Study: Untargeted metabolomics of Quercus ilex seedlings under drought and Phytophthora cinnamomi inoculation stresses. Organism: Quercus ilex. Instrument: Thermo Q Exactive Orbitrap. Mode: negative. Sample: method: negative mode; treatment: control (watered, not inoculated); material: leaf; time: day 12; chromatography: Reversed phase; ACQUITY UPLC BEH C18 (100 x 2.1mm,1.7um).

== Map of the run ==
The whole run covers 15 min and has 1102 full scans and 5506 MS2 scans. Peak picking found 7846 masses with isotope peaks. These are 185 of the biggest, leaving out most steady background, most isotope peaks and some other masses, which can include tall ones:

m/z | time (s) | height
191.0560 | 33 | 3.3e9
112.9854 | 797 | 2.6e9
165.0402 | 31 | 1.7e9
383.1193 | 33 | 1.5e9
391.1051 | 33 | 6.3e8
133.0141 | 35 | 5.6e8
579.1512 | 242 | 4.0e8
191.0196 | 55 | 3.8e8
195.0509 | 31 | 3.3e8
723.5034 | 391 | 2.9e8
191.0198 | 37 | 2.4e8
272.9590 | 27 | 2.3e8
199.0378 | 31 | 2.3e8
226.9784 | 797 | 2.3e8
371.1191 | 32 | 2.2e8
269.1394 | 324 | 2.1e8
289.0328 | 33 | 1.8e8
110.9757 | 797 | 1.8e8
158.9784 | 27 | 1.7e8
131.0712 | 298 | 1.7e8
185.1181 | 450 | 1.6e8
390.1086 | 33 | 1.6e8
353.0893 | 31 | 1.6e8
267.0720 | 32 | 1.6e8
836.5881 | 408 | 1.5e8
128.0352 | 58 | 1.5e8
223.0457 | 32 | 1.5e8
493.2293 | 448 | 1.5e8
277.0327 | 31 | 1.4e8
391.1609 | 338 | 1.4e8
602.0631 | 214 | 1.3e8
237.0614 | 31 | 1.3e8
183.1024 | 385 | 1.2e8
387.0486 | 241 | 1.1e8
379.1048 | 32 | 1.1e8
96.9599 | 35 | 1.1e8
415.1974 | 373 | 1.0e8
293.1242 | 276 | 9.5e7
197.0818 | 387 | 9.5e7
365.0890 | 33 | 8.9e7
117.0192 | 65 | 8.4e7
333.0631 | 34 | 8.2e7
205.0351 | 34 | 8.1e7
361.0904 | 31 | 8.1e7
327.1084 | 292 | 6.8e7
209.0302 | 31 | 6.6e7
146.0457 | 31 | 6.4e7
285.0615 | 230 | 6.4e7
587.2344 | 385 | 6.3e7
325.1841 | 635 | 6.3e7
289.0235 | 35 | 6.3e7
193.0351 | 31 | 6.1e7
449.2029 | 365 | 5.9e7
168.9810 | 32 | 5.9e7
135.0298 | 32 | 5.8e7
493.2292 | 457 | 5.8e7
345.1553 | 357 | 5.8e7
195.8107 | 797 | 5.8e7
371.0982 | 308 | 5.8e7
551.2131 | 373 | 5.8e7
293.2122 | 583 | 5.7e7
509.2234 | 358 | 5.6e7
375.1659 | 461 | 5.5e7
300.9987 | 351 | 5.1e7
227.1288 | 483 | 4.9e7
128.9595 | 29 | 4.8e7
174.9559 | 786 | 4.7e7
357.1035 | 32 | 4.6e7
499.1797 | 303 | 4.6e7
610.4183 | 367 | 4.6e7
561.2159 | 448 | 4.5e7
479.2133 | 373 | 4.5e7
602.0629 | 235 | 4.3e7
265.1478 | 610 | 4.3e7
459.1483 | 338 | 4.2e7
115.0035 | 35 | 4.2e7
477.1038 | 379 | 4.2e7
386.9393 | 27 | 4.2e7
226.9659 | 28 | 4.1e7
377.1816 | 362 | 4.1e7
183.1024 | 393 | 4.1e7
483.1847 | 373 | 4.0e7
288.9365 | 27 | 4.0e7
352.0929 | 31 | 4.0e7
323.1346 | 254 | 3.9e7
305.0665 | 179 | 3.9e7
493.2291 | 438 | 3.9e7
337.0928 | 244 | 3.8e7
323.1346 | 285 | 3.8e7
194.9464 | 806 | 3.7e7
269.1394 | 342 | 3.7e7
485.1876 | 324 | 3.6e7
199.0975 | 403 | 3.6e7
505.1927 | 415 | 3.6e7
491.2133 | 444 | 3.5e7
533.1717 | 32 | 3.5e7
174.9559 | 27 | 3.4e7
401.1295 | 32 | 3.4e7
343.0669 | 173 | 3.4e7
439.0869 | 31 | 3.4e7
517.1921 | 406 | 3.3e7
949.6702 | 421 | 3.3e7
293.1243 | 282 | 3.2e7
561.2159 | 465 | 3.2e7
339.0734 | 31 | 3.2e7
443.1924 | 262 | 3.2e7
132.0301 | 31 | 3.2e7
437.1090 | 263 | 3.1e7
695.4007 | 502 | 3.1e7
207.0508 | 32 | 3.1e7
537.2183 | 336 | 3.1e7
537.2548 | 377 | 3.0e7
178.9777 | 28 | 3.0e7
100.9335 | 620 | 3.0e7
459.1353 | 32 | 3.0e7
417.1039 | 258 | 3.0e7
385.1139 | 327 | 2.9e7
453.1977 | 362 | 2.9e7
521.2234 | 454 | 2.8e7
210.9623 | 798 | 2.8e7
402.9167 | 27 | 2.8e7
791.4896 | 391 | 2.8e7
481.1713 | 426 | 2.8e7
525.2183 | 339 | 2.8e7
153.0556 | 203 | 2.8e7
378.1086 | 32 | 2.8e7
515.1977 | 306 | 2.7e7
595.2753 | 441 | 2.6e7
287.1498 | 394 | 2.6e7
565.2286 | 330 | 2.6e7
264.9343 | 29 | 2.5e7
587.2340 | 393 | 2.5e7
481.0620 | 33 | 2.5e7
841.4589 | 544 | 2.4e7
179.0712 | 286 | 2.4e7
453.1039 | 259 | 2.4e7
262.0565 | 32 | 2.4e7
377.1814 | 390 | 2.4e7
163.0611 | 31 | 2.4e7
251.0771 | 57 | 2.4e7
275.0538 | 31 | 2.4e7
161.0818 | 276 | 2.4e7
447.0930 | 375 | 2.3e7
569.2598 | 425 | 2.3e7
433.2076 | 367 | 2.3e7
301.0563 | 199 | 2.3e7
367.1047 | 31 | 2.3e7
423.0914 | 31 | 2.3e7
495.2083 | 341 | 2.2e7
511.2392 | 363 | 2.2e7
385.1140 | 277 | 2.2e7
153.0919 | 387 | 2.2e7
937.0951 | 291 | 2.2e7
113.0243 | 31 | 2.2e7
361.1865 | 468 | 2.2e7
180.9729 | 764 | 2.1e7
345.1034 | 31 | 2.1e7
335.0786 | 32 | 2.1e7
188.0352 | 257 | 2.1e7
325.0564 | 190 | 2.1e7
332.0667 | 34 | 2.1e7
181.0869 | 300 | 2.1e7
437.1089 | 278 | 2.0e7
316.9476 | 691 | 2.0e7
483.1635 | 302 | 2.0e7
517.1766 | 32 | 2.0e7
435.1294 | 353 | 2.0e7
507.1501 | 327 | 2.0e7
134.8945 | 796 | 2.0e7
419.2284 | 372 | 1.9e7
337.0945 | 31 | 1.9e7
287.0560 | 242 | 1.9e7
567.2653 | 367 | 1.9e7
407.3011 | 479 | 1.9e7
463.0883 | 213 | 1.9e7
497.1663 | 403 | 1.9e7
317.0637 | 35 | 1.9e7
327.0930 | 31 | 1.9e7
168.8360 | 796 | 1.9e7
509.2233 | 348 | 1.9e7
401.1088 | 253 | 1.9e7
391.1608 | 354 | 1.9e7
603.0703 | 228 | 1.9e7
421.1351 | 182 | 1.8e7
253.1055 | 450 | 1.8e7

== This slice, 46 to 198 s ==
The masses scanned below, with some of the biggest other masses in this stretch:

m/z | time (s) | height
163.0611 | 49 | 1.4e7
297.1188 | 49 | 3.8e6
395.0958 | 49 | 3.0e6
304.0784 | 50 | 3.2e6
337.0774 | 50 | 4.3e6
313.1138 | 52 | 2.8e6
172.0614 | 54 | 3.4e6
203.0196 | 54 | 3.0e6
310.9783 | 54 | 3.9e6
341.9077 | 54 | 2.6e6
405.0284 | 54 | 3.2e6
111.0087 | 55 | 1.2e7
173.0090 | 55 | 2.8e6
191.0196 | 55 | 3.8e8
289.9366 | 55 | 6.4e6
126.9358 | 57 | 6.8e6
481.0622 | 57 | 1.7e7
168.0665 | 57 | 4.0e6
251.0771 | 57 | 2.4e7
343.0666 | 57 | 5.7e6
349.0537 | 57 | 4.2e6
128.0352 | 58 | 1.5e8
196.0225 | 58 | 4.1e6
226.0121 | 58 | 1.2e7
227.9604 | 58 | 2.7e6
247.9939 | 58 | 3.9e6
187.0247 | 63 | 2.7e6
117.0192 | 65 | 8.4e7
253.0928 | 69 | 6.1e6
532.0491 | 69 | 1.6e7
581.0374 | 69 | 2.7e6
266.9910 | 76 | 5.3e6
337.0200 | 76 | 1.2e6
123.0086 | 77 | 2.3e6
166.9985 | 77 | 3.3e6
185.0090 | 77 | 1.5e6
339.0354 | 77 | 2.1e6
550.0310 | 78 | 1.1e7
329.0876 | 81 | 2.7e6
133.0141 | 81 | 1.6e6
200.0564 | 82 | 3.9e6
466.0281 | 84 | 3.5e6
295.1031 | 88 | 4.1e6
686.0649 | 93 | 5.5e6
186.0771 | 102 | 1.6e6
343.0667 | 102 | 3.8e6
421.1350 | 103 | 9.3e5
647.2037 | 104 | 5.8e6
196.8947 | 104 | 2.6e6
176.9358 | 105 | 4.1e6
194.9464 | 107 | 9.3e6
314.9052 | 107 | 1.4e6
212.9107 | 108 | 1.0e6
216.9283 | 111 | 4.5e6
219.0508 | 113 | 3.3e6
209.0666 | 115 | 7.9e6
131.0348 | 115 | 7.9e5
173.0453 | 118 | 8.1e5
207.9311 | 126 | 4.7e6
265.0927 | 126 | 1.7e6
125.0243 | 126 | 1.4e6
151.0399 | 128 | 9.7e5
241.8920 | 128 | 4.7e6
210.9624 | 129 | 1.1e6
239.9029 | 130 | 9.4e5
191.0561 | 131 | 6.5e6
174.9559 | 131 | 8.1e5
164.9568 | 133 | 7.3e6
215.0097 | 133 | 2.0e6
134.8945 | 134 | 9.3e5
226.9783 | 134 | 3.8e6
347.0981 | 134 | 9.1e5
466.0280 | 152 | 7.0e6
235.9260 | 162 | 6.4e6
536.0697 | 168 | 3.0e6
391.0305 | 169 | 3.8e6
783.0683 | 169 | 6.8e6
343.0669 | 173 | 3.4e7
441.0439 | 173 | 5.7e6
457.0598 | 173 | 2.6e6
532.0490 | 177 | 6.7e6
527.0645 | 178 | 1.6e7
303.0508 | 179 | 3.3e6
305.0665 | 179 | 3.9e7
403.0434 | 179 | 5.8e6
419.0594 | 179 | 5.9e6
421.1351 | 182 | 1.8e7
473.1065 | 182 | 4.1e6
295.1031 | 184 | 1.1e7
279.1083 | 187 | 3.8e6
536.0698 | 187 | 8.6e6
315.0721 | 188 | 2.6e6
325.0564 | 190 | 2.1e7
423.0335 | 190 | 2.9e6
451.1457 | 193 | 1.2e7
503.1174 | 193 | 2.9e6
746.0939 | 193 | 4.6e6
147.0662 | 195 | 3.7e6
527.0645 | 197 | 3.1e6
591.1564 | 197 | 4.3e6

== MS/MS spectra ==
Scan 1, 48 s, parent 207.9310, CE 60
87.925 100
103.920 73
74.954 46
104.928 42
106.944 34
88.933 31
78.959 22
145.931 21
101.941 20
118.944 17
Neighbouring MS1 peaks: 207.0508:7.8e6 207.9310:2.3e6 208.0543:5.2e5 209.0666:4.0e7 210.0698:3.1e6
Reads as inorganic or metal-containing ion.

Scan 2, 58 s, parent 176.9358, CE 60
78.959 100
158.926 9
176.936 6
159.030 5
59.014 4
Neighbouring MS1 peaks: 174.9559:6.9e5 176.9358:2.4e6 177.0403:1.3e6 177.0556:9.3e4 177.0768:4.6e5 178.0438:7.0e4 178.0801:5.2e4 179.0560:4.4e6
Losses from the precursor: H3PO4 to 78.959.

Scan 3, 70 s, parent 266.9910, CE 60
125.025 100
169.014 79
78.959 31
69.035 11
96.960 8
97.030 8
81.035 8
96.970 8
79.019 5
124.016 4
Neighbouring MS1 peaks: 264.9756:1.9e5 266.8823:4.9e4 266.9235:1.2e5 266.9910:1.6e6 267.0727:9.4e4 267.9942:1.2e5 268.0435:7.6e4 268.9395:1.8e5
Formula only (level 4): C7H9O9P, [M-H]-.
Peaks:
169.014 = C7H5O5- (H3PO4 lost)
125.025 = C6H5O3-
97.030 = C5H5O2-
96.970 = H2O4P-
81.035 = C5H5O-
79.019 = C5H3O-
78.959 = O3P-
69.035 = C4H5O-

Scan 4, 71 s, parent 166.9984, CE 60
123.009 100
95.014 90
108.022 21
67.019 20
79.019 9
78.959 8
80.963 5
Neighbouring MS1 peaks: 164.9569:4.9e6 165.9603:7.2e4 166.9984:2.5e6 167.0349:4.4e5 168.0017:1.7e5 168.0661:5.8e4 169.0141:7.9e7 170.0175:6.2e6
C7H3O5-; most likely C7H4O5 as [M-H]-. No structure assigned.
Possible structures for C7H4O5 [M-H]- (probability):
10% O=C(O)C1=CC(=O)C(=O)C(O)=C1
5% O=C(O)C1=CC(=O)C(O)=CC1=O (in silico)
4% 3-(2,5-dioxofuran-3-yl)prop-2-enoic acid, O=C(O)C=CC1=CC(=O)OC1=O
3% O=C(O)C1=CC(=O)C2OC2C1=O (in silico)
78% other
Peaks:
95.014 = C5H3O2- (C2O3 lost)
79.019 = C5H3O- (C2O4 lost)
67.019 = C4H3O- (C3O4 lost)

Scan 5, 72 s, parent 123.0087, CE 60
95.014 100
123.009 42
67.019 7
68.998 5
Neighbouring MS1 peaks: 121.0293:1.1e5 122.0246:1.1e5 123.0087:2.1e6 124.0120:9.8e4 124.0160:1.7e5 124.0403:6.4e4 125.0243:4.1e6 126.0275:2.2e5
Appears at about the same time as scan 4, which has this ion among its fragments, so it may be a piece formed before the scan. Without that clue: C6H3O3-; most likely C6H4O3 as [M-H]-. No structure assigned.
Possible structures for C6H4O3 [M-H]- (probability):
11% O=C1C=CC(O)=CC1=O (in silico)
3% cyclohex-4-ene-1,2,3-trione, O=C1C=CCC(=O)C1=O
86% other
Peaks:
123.009 = C6H3O3- precursor
95.014 = C5H3O2- (CO lost)
68.998 = C3HO2- (C3H2O lost)
67.019 = C4H3O- (C2O2 lost)

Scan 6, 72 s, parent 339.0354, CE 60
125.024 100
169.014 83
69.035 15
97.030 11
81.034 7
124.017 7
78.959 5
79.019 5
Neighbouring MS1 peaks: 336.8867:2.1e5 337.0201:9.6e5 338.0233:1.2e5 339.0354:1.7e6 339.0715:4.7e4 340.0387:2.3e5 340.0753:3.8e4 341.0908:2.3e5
Ion formula probably C14H11O10-.
Peaks:
169.014 = C7H5O5-
125.024 = C6H5O3-
97.030 = C5H5O2-
81.034 = C5H5O-
79.019 = C5H3O-
69.035 = C4H5O-

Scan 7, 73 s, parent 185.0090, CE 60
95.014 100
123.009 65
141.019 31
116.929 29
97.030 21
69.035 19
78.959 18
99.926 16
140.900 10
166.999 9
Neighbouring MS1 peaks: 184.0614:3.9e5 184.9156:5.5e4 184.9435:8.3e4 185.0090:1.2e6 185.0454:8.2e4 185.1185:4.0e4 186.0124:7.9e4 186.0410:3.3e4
The ion is C7H5O6-.
Peaks:
141.019 = C6H5O4- (CO2 lost)
97.030 = C5H5O2- (C2O4 lost)
95.014 = C5H3O2- (C2H2O4 lost)
69.035 = C4H5O-

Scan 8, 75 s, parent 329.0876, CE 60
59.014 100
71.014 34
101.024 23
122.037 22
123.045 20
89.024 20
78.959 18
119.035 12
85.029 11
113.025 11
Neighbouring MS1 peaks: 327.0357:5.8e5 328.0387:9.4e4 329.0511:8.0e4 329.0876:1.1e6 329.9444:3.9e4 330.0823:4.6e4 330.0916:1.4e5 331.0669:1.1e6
C14H17O9-; most likely C14H18O9 as [M-H]-. No structure assigned.
Peaks:
123.045 = C7H7O2-
122.037 = C7H6O2-•
119.035 = C4H7O4-
113.025 = C5H5O3-
101.024 = C4H5O3-
89.024 = C3H5O3-
85.029 = C4H5O2-
71.014 = C3H3O2-
59.014 = C2H3O2-

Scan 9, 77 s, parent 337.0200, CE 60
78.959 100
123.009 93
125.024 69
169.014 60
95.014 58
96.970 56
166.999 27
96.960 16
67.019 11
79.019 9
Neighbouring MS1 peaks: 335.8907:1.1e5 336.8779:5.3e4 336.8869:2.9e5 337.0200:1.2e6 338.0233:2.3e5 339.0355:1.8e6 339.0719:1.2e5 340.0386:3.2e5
Ion formula probably C14H9O10-.
Peaks:
169.014 = C7H5O5-
125.024 = C6H5O3-
95.014 = C5H3O2-
79.019 = C5H3O-
67.019 = C4H3O-

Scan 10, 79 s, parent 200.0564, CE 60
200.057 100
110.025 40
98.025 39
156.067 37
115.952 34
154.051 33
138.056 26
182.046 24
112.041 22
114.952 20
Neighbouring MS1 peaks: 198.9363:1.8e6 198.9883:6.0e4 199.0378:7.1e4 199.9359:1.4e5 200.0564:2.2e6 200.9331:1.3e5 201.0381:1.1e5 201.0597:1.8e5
The ion is C8H10NO5-.
Peaks:
200.057 = C8H10NO5- precursor
182.046 = C8H8NO4- (H2O lost)
156.067 = C7H10NO3- (CO2 lost)
154.051 = C7H8NO3- (CH2O2 lost)
138.056 = C7H8NO2- (CH2O3 lost)
112.041 = C5H6NO2- (C3H4O3 lost)
110.025 = C5H4NO2- (C3H6O3 lost)
98.025 = C4H4NO2-

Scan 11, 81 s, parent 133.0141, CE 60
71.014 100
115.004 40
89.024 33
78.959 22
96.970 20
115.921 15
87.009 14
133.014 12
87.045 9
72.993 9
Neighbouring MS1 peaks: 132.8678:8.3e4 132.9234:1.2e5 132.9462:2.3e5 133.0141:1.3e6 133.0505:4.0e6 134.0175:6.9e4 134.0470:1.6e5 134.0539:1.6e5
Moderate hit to Malic acid, C(O)(CC(=O)O)C(=O)O; C4H6O5 as [M-H]-. The formula is firmer than the structure.
Peaks:
133.014 = C4H5O5- precursor
115.004 = C4H3O4- (H2O lost)
89.024 = C3H5O3- (CO2 lost)
87.009 = C3H3O3- (CH2O2 lost)
72.993 = C2HO3- (C2H4O2 lost)
71.014 = C3H3O2- (CH2O3 lost)

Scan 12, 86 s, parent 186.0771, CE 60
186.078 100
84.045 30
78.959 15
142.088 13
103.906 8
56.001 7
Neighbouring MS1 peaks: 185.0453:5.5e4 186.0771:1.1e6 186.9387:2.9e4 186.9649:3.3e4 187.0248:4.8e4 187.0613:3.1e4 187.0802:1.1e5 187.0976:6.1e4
C8H12NO4-; most likely C8H13NO4 as [M-H]-. No structure assigned.
Peaks:
186.078 = C8H12NO4- precursor
142.088 = C7H12NO2- (CO2 lost)
84.045 = C4H6NO-

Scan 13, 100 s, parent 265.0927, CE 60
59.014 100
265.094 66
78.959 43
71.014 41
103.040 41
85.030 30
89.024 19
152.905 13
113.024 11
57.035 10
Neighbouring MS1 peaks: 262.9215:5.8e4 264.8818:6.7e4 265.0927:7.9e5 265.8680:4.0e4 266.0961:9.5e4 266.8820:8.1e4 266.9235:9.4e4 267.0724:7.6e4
C10H17O8-; most likely C10H18O8 as [M-H]-. No structure assigned. Likely class: Organooxygen compounds.
Possible structures for C10H18O8 [M-H]- (probability):
23% CC(C)(OC1OC(CO)C(O)C(O)C1O)C(=O)O
77% other
Peaks:
265.094 = C10H17O8- precursor
113.024 = C5H5O3-
103.040 = C4H7O3-
89.024 = C3H5O3-
85.030 = C4H5O2-
71.014 = C3H3O2-
59.014 = C2H3O2-
57.035 = C3H5O-

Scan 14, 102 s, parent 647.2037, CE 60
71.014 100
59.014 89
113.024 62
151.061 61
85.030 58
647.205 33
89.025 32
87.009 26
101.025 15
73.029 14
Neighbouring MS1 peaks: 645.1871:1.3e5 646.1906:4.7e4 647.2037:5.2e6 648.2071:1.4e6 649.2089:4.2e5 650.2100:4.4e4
C24H39O20-; most likely C24H40O20 as [M-H]-. No structure assigned.
Peaks:
647.205 = C24H39O20- precursor
151.061 = C5H11O5-
113.024 = C5H5O3-
101.025 = C4H5O3-
89.025 = C3H5O3-
87.009 = C3H3O3-
85.030 = C4H5O2-
73.029 = C3H5O2-
71.014 = C3H3O2-
59.014 = C2H3O2-

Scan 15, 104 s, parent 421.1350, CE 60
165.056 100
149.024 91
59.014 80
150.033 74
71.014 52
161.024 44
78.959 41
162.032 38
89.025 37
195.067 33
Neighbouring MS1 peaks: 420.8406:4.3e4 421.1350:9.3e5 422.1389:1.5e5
The ion is C17H25O12-.
Peaks:
195.067 = C10H11O4-
165.056 = C9H9O3-
162.032 = C9H6O3-•
161.024 = C9H5O3-
150.033 = C8H6O3-•
149.024 = C8H5O3-
89.025 = C3H5O3-
71.014 = C3H3O2-
59.014 = C2H3O2-

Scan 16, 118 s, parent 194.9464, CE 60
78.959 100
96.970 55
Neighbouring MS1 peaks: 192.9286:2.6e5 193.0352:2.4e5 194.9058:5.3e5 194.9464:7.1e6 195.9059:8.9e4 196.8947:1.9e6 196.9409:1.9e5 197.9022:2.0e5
Reads as inorganic or metal-containing ion.

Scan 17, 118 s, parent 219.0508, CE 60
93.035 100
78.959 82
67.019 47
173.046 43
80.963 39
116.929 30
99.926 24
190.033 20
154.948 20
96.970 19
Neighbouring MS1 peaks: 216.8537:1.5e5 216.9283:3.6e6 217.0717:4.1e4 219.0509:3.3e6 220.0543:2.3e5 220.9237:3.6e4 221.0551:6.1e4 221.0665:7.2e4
The ion is C8H11O7-. A better scan would help confirm this. Much of the strong signal is not assigned to this ion.

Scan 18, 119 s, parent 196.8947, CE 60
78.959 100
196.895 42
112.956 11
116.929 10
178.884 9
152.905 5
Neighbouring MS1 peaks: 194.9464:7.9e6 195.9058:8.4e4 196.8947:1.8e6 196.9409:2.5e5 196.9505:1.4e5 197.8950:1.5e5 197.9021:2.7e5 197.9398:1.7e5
Reads as inorganic or metal-containing ion.

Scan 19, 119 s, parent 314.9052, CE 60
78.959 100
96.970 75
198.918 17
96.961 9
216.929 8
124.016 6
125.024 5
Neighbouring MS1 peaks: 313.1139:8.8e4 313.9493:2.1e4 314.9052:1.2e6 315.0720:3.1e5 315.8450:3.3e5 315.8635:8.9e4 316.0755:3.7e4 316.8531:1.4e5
Reads as inorganic or metal-containing ion.

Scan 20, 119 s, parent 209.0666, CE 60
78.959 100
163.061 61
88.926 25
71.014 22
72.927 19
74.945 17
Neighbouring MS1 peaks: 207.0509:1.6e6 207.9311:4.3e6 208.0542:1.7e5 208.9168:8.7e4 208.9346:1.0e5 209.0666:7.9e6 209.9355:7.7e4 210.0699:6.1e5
The ion is C7H13O7-. A better scan would help confirm this. Much of the strong signal is not assigned to this ion.

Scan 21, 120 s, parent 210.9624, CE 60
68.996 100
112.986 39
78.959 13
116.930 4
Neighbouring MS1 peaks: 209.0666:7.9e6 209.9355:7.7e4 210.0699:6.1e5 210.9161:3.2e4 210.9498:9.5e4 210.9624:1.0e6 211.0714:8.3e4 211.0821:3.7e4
Ion formula probably C2H5NaO8P-. This ion alone may not settle the call.
Peaks:
112.986 = C2H2NaO4- (H3PO4 lost)
78.959 = O3P-
68.996 = CH2NaO2-

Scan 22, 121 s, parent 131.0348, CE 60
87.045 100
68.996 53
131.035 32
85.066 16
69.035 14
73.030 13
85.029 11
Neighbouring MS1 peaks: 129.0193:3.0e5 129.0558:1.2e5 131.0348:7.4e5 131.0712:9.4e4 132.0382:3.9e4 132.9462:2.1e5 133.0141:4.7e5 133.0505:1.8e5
The ion is C5H7O4-.
Peaks:
131.035 = C5H7O4- precursor
87.045 = C4H7O2- (CO2 lost)
85.029 = C4H5O2- (CH2O2 lost)
73.030 = C3H5O2- (C2H2O2 lost)
69.035 = C4H5O- (CH2O3 lost)

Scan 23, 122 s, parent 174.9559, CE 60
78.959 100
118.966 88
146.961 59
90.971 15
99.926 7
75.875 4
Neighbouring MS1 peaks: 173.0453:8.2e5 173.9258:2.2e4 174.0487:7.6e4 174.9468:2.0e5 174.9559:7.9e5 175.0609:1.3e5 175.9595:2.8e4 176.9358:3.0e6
Reads as inorganic or metal-containing ion.

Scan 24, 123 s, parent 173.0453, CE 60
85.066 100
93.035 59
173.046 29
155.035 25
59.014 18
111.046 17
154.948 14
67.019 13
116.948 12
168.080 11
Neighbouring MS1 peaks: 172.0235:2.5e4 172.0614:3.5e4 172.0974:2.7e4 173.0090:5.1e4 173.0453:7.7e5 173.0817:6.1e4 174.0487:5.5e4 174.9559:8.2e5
C7H9O5-; most likely C7H10O5 as [M-H]-. No structure assigned.
Peaks:
173.046 = C7H9O5- precursor
155.035 = C7H7O4- (H2O lost)
111.046 = C6H7O2- (CH2O3 lost)
93.035 = C6H5O- (CH4O4 lost)
85.066 = C5H9O- (C2O4 lost)
67.019 = C4H3O-
59.014 = C2H3O2-

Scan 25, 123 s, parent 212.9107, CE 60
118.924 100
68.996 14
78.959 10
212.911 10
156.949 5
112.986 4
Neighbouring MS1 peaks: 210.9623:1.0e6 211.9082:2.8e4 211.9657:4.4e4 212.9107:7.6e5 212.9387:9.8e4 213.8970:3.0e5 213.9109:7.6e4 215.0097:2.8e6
Reads as inorganic or metal-containing ion.

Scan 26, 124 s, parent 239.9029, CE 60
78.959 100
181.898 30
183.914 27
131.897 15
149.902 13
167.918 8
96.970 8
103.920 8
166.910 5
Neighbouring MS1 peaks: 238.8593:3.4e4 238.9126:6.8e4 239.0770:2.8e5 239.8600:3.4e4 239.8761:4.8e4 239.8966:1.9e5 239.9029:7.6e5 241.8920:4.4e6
Reads as inorganic or metal-containing ion.

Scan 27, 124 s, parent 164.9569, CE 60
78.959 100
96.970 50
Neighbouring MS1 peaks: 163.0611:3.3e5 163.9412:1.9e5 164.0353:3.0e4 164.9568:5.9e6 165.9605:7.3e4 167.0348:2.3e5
[M+Na-2H]- of CH5O6P; a weak lead is dihydroxymethyl dihydrogen phosphate, O=P(O)(O)OC(O)O or something close to it. This ion alone may not settle the call.
Peaks:
96.970 = H2O4P- (CHNaO2 lost)
78.959 = O3P- (CH3NaO3 lost)

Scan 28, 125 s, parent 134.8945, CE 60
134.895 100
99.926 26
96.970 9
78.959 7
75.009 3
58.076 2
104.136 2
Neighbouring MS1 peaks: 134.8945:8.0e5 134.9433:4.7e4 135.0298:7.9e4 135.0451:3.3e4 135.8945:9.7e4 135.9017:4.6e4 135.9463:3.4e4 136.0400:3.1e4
Reads as inorganic or metal-containing ion.

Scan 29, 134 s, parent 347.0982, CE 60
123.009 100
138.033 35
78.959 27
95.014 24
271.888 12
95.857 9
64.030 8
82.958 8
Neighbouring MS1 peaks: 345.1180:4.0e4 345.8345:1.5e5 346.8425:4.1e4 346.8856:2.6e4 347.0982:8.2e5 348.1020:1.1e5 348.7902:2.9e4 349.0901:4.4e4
The ion is C14H19O10-.
Peaks:
138.033 = C7H6O3-•
95.014 = C5H3O2-

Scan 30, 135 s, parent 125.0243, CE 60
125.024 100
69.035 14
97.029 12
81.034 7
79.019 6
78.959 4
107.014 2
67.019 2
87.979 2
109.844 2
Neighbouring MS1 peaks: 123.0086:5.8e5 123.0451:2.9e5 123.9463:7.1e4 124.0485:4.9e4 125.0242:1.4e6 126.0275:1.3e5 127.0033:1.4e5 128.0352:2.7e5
[M-H]- of Pyrogallol (C6H6O3); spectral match. Oc1cccc(O)c1O.
Peaks:
125.024 = C6H5O3- precursor
97.029 = C5H5O2- (CO lost)
81.034 = C5H5O- (CO2 lost)
79.019 = C5H3O- (CH2O2 lost)
69.035 = C4H5O- (C2O2 lost)

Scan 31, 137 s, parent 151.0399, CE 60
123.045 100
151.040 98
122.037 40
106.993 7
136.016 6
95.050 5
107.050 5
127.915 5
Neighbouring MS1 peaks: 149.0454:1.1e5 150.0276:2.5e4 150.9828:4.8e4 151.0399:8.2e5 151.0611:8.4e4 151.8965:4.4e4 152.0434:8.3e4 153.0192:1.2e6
The ion is C8H7O3-.
Peaks:
151.040 = C8H7O3- precursor
123.045 = C7H7O2- (CO lost)
122.037 = C7H6O2-•
107.050 = C7H7O- (CO2 lost)
95.050 = C6H7O- (C2O2 lost)

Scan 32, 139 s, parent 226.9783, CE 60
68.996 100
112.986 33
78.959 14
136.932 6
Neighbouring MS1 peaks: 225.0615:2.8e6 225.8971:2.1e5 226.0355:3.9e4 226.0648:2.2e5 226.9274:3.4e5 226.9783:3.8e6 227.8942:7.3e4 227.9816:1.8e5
The ion is C4HF6O4-.
Peaks:
112.986 = C2F3O2-
68.996 = CF3-

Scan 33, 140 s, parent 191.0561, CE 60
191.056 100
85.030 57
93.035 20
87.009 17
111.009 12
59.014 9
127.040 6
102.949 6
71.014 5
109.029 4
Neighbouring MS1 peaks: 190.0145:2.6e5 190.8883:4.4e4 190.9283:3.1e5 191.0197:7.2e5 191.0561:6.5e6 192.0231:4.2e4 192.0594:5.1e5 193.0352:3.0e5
C7H12O6, seen as [M-H]-. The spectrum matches Quinic acid, O=C(O)C1(O)CC(O)C(O)C(O)C1 (MSI level 2).
Peaks:
191.056 = C7H11O6- precursor
127.040 = C6H7O3- (CH2O2 + H2O lost)
109.029 = C6H5O2-
93.035 = C6H5O-
87.009 = C3H3O3-
85.030 = C4H5O2-
71.014 = C3H3O2-
59.014 = C2H3O2- acetate or sugar cross-ring ion

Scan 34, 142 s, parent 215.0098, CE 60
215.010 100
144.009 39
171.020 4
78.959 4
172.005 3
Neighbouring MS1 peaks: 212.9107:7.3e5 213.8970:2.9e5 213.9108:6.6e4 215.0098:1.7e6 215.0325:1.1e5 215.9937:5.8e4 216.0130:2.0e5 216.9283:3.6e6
C10H3N2O4-; most likely C10H4N2O4 as [M-H]-. No structure assigned.
Possible structures for C10H4N2O4 [M-H]- (probability):
49% pyrrolo[3,4-f]isoindole-1,3,5,7-tetrone, O=c1[nH]c(=O)c2cc3c(=O)[nH]c(=O)c3cc12
11% pyrrolo[3,4-e]isoindole-1,3,6,8-tetrone, O=c1[nH]c(=O)c2c1ccc1c(=O)[nH]c(=O)c12
4% 3,5-diiminofuro[3,4-f][2]benzofuran-1,7-dione, N=c1oc(=O)c2cc3c(=O)oc(=N)c3cc12
36% other

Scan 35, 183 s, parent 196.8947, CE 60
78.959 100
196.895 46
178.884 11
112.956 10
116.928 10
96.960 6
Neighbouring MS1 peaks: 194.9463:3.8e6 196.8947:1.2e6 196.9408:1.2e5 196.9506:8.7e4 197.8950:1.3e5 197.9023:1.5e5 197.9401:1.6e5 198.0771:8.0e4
Reads as inorganic or metal-containing ion.

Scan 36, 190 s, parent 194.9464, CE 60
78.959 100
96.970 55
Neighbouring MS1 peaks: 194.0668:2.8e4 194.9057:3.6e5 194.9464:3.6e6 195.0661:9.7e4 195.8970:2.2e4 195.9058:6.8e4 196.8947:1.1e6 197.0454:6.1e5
Reads as inorganic or metal-containing ion.

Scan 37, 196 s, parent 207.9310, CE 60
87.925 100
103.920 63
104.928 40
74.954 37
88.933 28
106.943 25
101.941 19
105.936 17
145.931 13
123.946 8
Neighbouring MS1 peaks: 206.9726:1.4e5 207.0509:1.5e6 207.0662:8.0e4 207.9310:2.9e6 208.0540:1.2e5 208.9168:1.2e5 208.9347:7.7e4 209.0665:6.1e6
Reads as inorganic or metal-containing ion.

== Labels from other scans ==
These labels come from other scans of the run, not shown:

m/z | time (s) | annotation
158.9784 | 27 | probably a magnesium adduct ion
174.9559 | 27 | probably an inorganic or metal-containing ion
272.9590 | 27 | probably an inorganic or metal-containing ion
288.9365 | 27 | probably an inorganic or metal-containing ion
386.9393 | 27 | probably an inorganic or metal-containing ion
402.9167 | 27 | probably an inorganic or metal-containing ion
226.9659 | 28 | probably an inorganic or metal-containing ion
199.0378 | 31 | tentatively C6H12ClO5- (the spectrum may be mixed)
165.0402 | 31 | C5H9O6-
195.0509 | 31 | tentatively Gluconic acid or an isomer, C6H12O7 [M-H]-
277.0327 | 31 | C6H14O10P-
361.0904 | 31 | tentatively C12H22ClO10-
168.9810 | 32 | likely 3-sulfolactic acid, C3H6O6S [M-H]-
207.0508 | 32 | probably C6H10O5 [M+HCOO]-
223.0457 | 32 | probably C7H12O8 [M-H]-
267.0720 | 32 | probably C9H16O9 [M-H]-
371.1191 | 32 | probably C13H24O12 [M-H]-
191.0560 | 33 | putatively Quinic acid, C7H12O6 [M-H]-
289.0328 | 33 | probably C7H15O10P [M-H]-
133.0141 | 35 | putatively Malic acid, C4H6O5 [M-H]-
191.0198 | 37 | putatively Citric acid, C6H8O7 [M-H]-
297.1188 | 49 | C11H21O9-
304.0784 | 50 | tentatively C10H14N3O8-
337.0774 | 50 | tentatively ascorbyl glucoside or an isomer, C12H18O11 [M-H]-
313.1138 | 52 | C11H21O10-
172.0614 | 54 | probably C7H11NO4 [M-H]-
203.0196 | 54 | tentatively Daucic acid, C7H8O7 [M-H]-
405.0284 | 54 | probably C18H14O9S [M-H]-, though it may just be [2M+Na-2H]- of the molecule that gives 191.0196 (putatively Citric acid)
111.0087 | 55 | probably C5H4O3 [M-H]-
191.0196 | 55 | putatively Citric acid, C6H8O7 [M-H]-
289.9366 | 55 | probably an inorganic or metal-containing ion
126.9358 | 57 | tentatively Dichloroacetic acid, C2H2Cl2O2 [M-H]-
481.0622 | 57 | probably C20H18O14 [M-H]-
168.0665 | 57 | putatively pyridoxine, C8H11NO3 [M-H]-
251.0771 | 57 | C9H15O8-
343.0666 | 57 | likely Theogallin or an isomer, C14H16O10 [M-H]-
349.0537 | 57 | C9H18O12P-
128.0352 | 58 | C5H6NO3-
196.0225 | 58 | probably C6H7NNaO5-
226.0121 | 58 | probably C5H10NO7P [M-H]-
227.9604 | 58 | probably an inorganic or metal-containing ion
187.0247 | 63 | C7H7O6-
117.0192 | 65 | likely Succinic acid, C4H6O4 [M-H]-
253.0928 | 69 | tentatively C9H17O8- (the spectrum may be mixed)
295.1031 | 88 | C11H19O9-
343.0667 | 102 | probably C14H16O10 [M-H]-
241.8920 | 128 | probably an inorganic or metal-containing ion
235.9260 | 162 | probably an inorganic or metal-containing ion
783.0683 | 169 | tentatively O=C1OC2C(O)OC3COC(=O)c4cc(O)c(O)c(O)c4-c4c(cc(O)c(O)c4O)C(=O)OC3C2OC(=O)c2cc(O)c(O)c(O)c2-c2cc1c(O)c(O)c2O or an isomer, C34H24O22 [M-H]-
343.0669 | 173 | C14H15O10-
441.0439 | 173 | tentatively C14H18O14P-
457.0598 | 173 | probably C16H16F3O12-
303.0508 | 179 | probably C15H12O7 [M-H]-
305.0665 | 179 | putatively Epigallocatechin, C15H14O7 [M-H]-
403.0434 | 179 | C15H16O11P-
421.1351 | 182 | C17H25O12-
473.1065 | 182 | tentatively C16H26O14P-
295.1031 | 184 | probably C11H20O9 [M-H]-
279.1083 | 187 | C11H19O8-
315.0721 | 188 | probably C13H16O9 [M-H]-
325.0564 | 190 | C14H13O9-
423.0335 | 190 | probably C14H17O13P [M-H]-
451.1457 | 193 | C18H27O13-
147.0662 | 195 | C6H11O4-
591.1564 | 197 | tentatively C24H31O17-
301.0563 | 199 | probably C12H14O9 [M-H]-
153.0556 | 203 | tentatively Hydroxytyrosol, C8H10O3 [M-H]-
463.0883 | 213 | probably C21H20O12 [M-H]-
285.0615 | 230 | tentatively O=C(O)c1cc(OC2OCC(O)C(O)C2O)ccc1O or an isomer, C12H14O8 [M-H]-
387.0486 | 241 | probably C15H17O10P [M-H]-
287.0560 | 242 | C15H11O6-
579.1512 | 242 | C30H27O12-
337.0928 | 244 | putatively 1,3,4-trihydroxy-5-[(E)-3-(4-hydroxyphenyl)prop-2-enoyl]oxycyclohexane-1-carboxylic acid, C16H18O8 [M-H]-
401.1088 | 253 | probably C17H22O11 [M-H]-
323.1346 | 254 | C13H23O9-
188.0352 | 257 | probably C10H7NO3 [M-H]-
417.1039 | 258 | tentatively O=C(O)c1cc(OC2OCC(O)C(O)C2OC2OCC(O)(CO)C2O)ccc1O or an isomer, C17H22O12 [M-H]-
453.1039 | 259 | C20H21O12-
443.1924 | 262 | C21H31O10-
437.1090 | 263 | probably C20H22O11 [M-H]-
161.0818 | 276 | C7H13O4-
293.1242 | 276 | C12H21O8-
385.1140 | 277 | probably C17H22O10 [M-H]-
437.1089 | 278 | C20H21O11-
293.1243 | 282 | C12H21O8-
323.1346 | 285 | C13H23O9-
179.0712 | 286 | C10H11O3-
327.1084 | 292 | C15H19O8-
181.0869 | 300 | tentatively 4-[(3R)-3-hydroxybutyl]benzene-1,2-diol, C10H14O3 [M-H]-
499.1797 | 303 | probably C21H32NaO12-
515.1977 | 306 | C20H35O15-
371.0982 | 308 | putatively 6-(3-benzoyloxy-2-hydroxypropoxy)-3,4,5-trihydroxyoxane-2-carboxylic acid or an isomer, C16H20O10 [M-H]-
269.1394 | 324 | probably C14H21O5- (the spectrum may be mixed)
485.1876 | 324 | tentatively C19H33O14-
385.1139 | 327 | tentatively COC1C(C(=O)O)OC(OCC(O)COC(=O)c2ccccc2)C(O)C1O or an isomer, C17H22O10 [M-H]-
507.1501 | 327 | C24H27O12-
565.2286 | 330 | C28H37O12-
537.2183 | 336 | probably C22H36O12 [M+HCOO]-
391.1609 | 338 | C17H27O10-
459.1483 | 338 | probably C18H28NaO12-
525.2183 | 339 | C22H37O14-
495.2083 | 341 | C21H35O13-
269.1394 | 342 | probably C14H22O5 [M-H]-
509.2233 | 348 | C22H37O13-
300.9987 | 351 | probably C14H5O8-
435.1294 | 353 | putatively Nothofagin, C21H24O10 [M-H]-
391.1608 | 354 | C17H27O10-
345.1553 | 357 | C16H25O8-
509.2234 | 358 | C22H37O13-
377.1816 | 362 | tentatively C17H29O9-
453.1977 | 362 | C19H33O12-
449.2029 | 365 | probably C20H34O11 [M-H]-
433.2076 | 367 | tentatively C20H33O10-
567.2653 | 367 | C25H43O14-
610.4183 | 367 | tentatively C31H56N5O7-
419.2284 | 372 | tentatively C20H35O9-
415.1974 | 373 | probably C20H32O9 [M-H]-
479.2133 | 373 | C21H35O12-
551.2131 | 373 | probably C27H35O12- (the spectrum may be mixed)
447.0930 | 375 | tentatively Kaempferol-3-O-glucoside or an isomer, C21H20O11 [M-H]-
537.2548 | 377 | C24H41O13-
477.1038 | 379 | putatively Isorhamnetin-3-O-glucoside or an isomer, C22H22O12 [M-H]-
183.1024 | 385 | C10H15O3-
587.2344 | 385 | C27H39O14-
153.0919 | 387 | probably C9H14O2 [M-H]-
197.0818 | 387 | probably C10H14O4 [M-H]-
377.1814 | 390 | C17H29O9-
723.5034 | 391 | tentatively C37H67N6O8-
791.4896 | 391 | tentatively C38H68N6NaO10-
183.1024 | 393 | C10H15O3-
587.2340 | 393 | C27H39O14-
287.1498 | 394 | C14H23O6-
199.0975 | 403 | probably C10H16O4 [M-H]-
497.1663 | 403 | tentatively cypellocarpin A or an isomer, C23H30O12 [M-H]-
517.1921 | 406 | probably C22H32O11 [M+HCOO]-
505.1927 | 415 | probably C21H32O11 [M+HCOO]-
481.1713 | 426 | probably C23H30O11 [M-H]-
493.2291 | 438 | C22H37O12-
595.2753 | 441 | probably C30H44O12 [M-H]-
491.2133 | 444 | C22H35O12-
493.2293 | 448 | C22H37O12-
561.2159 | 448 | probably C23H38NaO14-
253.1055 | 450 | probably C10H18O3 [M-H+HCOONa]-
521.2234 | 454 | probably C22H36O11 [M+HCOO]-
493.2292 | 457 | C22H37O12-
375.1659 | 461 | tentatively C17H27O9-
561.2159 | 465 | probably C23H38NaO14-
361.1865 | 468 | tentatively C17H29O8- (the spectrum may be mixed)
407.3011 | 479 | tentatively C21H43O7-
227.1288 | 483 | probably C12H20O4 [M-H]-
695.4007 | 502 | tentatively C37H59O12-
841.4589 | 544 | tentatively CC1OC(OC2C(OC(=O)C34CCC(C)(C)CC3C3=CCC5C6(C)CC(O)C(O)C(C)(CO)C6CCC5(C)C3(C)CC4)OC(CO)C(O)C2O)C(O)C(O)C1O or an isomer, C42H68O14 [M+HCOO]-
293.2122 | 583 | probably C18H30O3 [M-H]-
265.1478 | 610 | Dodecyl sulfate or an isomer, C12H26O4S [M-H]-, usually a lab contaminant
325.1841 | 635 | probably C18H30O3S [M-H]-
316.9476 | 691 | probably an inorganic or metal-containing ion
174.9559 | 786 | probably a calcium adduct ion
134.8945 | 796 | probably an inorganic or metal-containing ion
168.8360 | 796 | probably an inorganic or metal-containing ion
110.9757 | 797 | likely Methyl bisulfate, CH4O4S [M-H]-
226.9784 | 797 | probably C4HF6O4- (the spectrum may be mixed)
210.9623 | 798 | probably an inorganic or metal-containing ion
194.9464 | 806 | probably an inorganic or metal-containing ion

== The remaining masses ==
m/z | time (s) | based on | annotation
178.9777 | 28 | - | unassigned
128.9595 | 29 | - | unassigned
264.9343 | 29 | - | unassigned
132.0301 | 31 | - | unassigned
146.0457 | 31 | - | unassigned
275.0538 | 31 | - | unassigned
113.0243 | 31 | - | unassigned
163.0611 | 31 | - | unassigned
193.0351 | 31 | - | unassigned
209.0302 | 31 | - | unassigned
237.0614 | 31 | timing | probably [M+HCOO]- of the molecule that gives 191.0560 (putatively Quinic acid)
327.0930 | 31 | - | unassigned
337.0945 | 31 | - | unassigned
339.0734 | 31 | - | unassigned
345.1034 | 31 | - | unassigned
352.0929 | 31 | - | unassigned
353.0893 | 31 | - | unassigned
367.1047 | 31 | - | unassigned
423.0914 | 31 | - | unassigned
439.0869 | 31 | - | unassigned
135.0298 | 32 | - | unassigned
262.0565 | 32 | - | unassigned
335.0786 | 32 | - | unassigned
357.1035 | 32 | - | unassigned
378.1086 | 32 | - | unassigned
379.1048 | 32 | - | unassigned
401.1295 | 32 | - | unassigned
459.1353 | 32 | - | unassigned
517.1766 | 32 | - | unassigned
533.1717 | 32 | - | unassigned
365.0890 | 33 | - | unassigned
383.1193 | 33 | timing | probably [2M-H]- of the molecule that gives 191.0560 (putatively Quinic acid)
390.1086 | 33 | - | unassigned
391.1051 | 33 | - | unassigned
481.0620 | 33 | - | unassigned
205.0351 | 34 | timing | probably [M-H-H2O]- of the molecule that gives 223.0457 (C7H12O8)
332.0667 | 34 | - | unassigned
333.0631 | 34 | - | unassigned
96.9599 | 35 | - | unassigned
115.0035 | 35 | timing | probably [M-H-H2O]- of the molecule that gives 133.0141 (putatively Malic acid)
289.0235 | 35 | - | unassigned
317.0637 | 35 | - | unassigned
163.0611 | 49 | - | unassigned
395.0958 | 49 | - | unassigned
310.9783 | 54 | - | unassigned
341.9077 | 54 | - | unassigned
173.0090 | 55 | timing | probably [M-H-H2O]- of the molecule that gives 191.0196 (putatively Citric acid)
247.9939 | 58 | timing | probably [M+Na-2H]- of the molecule that gives 226.0121 (C5H10NO7P)
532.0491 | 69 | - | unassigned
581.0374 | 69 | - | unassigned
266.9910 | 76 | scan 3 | probably C7H9O9P [M-H]-
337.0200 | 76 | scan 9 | tentatively C14H9O10-
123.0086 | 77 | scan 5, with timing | C6H3O3-, probably an in-source fragment of the molecule that gives 185.0090 (C7H5O6-)
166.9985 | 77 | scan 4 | probably C7H4O5 [M-H]-
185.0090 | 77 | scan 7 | C7H5O6-
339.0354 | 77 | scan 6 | tentatively C14H11O10-
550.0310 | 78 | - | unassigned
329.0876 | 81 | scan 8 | probably C14H18O9 [M-H]-
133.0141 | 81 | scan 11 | tentatively Malic acid or an isomer, C4H6O5 [M-H]-
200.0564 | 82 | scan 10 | C8H10NO5-
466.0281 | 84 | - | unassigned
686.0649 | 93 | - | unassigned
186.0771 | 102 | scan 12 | probably C8H13NO4 [M-H]-
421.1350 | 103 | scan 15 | C17H25O12-
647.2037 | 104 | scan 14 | probably C24H40O20 [M-H]-
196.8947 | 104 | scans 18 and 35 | probably an inorganic or metal-containing ion
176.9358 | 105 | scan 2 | unassigned
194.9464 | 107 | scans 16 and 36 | probably an inorganic or metal-containing ion
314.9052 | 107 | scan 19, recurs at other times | probably an inorganic or metal-containing ion (perhaps background, or a peak's tail)
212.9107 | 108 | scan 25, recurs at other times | probably an inorganic or metal-containing ion (perhaps background, or a peak's tail)
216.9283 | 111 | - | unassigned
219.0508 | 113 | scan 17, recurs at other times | probably C8H11O7- (the spectrum may be mixed) (perhaps background, or a peak's tail)
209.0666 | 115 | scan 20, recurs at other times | probably C7H13O7- (the spectrum may be mixed) (perhaps background, or a peak's tail)
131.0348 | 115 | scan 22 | C5H7O4-
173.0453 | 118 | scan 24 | probably C7H10O5 [M-H]-
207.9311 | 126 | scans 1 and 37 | probably an inorganic or metal-containing ion
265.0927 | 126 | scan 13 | probably C10H18O8 [M-H]-
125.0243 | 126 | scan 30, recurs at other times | putatively Pyrogallol, C6H6O3 [M-H]- (perhaps background, or a peak's tail)
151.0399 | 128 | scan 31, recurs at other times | C8H7O3- (perhaps background, or a peak's tail)
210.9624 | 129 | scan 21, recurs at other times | tentatively C2H5NaO8P- (perhaps background, or a peak's tail)
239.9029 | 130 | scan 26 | probably an inorganic or metal-containing ion
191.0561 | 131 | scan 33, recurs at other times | putatively Quinic acid, C7H12O6 [M-H]- (perhaps background, or a peak's tail)
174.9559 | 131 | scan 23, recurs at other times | probably an inorganic or metal-containing ion (perhaps background, or a peak's tail)
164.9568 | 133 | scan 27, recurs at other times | tentatively dihydroxymethyl dihydrogen phosphate or an isomer, CH5O6P [M+Na-2H]- (perhaps background, or a peak's tail)
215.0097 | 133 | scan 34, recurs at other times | probably C10H4N2O4 [M-H]- (perhaps background, or a peak's tail)
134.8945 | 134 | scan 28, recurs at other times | probably an inorganic or metal-containing ion (perhaps background, or a peak's tail)
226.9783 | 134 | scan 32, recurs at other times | C4HF6O4- (perhaps background, or a peak's tail)
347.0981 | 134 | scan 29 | C14H19O10-
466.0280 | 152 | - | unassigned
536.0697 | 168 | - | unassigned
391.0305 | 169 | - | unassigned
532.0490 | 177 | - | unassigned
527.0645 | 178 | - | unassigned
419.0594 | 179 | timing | probably [M+CF3COO]- of the molecule that gives 305.0665 (putatively Epigallocatechin)
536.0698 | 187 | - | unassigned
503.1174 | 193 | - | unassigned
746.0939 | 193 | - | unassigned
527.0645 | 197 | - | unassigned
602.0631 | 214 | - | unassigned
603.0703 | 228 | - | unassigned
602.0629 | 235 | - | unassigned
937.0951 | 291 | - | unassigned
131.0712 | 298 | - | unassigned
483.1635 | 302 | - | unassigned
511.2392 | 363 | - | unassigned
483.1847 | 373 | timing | probably [M-H+HCOONa]- of the molecule that gives 415.1974 (C20H32O9)
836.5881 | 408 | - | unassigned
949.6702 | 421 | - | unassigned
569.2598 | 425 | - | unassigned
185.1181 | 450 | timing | probably [M-H]- of the molecule that gives 253.1055 (C10H18O3)
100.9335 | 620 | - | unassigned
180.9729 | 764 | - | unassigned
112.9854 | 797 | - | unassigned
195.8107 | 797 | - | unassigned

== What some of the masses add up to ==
- At 32 s, 2 masses probably come from one molecule, C7H12O8: 223.0457 [M-H]- and 205.0351 [M-H-H2O]-.
- At 33 s, 3 masses probably come from one molecule, putatively Quinic acid (C7H12O6): 191.0560 [M-H]-, 237.0614 [M+HCOO]- and 383.1193 [2M-H]-.
- At 35 s, 2 masses probably come from one molecule, putatively Malic acid (C4H6O5): 133.0141 [M-H]- and 115.0035 [M-H-H2O]-.
- At 55 s, 2 masses probably come from one molecule, putatively Citric acid (C6H8O7): 191.0196 [M-H]- and 173.0090 [M-H-H2O]-.
- At 58 s, 2 masses probably come from one molecule, C5H10NO7P: 226.0121 [M-H]- and 247.9939 [M+Na-2H]-.
- At 179 s, 2 masses probably come from one molecule, putatively Epigallocatechin (C15H14O7): 305.0665 [M-H]- and 419.0594 [M+CF3COO]-.
- At 373 s, 2 masses probably come from one molecule, C20H32O9: 415.1974 [M-H]- and 483.1847 [M-H+HCOONa]-.
- At 450 s, 2 masses probably come from one molecule, C10H18O3: 253.1055 [M-H+HCOONa]- and 185.1181 [M-H]-.